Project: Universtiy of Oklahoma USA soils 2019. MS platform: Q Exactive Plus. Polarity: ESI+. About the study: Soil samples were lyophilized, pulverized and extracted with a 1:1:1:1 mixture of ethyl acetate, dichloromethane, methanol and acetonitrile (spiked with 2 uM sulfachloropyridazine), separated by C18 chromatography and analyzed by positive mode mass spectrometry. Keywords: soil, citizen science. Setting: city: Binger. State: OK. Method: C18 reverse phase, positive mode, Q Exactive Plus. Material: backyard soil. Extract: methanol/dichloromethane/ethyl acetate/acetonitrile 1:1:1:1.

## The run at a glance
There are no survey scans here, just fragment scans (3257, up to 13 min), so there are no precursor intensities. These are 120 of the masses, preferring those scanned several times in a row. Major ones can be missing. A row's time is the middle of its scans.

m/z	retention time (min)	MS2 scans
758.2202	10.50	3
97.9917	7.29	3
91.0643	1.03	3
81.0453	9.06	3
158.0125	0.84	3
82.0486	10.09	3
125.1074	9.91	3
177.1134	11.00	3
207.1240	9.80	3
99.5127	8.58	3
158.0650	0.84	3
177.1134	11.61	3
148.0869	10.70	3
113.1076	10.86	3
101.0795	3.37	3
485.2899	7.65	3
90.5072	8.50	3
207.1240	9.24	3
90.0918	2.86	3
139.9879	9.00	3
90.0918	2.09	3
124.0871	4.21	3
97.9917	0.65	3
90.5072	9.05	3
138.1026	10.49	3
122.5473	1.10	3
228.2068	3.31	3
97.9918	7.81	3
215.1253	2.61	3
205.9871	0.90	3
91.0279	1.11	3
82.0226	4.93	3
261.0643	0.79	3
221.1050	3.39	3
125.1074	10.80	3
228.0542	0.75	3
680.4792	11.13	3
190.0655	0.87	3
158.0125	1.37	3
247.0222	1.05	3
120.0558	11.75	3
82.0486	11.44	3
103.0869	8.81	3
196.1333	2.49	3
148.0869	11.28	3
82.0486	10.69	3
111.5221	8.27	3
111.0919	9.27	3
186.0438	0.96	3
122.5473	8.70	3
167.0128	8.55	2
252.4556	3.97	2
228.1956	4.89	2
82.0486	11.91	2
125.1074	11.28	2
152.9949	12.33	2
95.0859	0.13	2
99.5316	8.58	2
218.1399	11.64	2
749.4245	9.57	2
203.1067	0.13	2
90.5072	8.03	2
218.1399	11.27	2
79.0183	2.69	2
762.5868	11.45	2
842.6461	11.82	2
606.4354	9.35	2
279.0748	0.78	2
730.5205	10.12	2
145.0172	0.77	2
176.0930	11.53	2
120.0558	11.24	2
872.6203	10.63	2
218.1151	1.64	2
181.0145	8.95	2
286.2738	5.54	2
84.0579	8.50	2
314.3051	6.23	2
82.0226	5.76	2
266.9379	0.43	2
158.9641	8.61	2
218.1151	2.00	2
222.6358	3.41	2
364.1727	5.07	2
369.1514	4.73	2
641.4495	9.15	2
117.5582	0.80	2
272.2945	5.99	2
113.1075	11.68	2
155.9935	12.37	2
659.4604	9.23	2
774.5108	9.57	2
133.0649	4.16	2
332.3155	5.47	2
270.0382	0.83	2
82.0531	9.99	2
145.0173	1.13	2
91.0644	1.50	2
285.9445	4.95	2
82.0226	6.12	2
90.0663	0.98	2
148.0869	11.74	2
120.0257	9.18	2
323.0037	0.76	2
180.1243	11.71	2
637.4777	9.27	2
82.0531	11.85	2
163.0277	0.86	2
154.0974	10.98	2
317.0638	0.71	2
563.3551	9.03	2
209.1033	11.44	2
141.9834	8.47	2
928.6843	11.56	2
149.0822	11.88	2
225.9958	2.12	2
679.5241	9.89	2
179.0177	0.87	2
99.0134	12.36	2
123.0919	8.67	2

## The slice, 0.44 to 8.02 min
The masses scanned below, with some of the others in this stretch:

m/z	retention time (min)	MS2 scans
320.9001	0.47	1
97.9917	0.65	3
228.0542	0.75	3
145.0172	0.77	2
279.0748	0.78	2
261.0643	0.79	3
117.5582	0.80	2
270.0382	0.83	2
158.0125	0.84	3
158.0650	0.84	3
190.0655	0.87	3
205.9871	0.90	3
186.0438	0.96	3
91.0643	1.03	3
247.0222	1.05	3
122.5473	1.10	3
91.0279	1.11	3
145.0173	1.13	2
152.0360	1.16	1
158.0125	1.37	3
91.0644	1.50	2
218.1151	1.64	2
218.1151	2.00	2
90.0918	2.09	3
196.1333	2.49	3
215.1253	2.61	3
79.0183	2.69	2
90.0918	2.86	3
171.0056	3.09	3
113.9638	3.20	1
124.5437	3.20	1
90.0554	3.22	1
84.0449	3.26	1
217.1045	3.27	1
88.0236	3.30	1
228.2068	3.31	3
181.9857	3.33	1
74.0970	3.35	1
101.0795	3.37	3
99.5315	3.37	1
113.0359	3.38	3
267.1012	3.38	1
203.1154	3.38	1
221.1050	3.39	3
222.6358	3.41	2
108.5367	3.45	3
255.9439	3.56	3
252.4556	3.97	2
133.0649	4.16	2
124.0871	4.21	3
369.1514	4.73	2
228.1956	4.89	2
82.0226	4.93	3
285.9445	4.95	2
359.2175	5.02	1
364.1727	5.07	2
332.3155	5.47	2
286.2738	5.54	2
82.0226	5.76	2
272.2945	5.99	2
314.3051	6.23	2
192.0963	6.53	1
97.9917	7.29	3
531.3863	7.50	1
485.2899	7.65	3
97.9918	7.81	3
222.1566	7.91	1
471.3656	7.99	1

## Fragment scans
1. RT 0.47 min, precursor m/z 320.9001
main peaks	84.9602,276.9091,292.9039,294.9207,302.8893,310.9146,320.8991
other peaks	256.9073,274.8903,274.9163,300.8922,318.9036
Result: Reads as inorganic or metal-containing ion.

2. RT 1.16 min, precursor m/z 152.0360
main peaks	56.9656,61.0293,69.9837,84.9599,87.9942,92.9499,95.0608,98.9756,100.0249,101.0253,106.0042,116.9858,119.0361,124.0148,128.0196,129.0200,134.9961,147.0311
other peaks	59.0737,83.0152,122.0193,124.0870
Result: Formula: undetermined. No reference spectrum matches.

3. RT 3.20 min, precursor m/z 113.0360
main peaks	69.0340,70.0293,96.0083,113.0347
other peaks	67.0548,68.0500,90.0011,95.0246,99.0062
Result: [M+H]+ of C4H4N2O2; best candidate, uncertain: Uracil, O=c1cc[nH]c(=O)[nH]1.
Candidates for C4H4N2O2 [M+H]+, with the chance of each: Uracil, O=c1cc[nH]c(=O)[nH]1, p=0.52; something else, p=0.48
Annotated peaks: 113.0347 = C4H5N2O2+ (precursor); 96.0083 = C4H2NO2+; 95.0246 = C4H3N2O+; 70.0293 = C3H4NO+

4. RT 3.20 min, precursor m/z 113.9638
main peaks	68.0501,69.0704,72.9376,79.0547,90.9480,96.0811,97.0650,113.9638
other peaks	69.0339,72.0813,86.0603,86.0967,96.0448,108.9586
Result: Likely iron adduct ion: FeC2H4NO+.

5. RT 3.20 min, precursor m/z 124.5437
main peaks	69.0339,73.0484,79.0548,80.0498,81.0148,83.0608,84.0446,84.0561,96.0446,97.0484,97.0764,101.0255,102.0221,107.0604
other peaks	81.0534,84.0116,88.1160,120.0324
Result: Formula: undetermined. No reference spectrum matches.

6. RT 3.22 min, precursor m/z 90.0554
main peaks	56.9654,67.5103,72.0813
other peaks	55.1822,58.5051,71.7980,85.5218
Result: Composition C3H8NO2+; not identified further. This scan alone may not settle the call. Some main peaks are unassigned, so the spectrum may be mixed.

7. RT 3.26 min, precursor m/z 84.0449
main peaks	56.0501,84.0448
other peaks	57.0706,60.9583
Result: C4H6NO+; most likely C4H5NO as [M+H]+. No structure assigned. This scan alone may not settle the call.
Annotated peaks: 84.0448 = C4H6NO+ (precursor); 56.0501 = C3H6N+

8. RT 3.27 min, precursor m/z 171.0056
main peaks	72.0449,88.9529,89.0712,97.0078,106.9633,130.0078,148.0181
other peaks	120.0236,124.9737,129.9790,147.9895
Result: Formula: undetermined. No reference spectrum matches.

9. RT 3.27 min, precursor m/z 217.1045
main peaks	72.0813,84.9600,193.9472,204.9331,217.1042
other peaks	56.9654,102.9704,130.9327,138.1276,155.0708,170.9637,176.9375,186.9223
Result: Reads as inorganic or metal-containing ion. This scan alone may not settle the call.

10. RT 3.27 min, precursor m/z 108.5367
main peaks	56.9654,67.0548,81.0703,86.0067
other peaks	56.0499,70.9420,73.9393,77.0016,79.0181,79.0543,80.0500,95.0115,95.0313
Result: Formula: undetermined. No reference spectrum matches.

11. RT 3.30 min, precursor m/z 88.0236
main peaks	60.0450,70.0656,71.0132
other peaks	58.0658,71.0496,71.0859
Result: Formula: undetermined. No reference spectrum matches.

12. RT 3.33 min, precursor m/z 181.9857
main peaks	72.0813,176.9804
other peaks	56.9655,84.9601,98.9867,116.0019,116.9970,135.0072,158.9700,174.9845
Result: Reads as inorganic or metal-containing ion.

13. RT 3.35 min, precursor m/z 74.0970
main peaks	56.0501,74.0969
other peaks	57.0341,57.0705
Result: Tentative composition C4H12N+.

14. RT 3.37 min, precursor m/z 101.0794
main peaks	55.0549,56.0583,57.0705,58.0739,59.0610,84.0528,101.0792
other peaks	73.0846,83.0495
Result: Tentative composition C5H10NO+. The selected precursor is its M+1 isotope peak.

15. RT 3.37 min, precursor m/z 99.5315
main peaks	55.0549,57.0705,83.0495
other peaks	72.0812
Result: Formula: undetermined. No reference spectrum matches.

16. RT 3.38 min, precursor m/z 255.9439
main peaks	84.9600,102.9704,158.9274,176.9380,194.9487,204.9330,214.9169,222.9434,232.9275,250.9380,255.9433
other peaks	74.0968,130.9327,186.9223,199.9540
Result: Reads as inorganic or metal-containing ion.

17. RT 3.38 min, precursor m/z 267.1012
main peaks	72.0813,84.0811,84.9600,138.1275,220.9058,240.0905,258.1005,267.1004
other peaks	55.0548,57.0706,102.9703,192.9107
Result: Neutral losses: HCN to 240.0905. Small ions: 138.1275 C9H16N+, 84.0811 C5H10N+, 72.0813 C4H10N+, 57.0706 C4H9+. Commonly read as 84.0811 (lysine or pipecolate immonium), though other structures fit. Formula: undetermined. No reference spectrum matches.

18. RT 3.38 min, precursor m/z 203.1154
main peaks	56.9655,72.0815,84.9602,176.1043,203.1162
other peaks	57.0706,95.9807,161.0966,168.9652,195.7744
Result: Tentative composition C10H16N2NaO+.
Annotated peaks: 203.1162 = C10H16N2NaO+ (precursor); 176.1043 = C9H15NNaO+; 72.0815 = C4H10N+; 57.0706 = C4H9+

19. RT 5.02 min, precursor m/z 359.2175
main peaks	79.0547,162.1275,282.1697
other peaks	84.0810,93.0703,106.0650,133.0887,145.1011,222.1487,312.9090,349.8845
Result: Formula candidates: C17H31N2O6+ 0.72. The first would be C17H30N2O6 as [M+H]+. Assuming C17H31N2O6+: peaks explained: 282.1697 C15H24NO4+, 222.1487 C13H20NO2+, 162.1275 C11H16N+, 145.1011 C11H13+, 106.0650 C7H8N+, 93.0703 C7H9+, 84.0810 C5H10N+, 79.0547 C6H7+. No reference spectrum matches.

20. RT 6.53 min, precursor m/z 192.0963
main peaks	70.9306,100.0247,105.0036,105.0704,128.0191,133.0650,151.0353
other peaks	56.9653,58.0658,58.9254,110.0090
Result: Formula: undetermined. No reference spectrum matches.

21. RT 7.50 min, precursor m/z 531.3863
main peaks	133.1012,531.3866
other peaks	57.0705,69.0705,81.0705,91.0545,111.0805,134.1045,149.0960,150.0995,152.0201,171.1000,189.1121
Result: Small ions: 133.1012 C10H13+, 91.0545 C7H7+, 81.0705 C6H9+, 69.0705 C5H9+, 57.0705 C4H9+. Commonly read as 91.0545 (benzyl or tropylium), though other structures fit. Formula: undetermined. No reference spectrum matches.

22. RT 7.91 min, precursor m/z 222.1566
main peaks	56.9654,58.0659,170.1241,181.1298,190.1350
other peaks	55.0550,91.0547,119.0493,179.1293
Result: Small ions: 58.0659 C3H8N+, 55.0550 C4H7+. Formula: undetermined. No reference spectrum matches.

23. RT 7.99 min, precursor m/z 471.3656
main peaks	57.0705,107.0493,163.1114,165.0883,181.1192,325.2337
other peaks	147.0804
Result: Small ions: 57.0705 C4H9+. Formula candidates: C25H52NaO6+ 0.15. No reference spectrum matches.

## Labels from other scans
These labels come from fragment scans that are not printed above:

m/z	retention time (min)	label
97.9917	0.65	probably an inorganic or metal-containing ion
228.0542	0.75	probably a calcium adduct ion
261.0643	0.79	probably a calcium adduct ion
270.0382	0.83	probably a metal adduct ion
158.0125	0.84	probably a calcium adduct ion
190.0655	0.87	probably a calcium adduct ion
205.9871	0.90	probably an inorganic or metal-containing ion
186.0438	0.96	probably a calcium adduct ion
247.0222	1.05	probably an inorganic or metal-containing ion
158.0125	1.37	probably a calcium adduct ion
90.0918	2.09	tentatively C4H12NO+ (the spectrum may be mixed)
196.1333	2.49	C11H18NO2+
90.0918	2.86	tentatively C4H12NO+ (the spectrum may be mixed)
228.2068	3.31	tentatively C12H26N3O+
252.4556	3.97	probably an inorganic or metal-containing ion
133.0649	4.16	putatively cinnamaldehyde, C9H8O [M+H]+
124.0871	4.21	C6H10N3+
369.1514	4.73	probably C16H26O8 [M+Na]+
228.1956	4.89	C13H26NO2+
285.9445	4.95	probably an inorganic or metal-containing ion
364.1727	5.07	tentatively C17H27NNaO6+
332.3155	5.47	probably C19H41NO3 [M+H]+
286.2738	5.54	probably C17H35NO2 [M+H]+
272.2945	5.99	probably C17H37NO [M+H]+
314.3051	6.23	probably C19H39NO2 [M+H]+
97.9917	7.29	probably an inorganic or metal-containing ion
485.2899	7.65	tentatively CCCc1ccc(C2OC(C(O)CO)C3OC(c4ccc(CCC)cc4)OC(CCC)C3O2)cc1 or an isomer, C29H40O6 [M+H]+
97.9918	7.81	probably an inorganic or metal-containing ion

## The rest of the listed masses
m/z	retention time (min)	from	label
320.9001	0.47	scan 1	probably an inorganic or metal-containing ion
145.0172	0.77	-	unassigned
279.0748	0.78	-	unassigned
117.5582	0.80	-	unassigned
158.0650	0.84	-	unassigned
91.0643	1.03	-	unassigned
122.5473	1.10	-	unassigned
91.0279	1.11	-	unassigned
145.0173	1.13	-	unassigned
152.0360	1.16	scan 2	unassigned
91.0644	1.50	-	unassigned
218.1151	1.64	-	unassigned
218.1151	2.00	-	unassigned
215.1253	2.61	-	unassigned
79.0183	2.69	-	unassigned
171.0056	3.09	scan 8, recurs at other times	unassigned (perhaps background, or a peak's tail)
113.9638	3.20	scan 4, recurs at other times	probably an iron adduct ion (perhaps background, or a peak's tail)
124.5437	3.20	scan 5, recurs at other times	unassigned (perhaps background, or a peak's tail)
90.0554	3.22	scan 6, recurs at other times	probably C3H8NO2+ (the spectrum may be mixed) (perhaps background, or a peak's tail)
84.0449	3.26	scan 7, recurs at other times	probably C4H5NO [M+H]+ (perhaps background, or a peak's tail)
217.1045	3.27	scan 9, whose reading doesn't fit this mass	unassigned
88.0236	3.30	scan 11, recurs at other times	unassigned (perhaps background, or a peak's tail)
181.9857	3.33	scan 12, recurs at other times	probably an inorganic or metal-containing ion (perhaps background, or a peak's tail)
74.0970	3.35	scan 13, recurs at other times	tentatively C4H12N+ (perhaps background, or a peak's tail)
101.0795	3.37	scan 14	perhaps an isotope peak of C5H10NO+
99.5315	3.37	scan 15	unassigned
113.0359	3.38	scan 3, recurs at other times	tentatively Uracil, C4H4N2O2 [M+H]+ (perhaps background, or a peak's tail)
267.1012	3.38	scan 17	unassigned
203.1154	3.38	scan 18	tentatively C10H16N2NaO+
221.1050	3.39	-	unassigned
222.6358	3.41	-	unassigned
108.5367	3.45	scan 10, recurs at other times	unassigned (perhaps background, or a peak's tail)
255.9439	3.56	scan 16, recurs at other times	probably an inorganic or metal-containing ion (perhaps background, or a peak's tail)
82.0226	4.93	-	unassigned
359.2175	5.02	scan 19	unassigned
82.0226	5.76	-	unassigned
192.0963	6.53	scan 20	unassigned
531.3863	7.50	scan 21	unassigned
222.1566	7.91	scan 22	unassigned
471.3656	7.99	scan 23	unassigned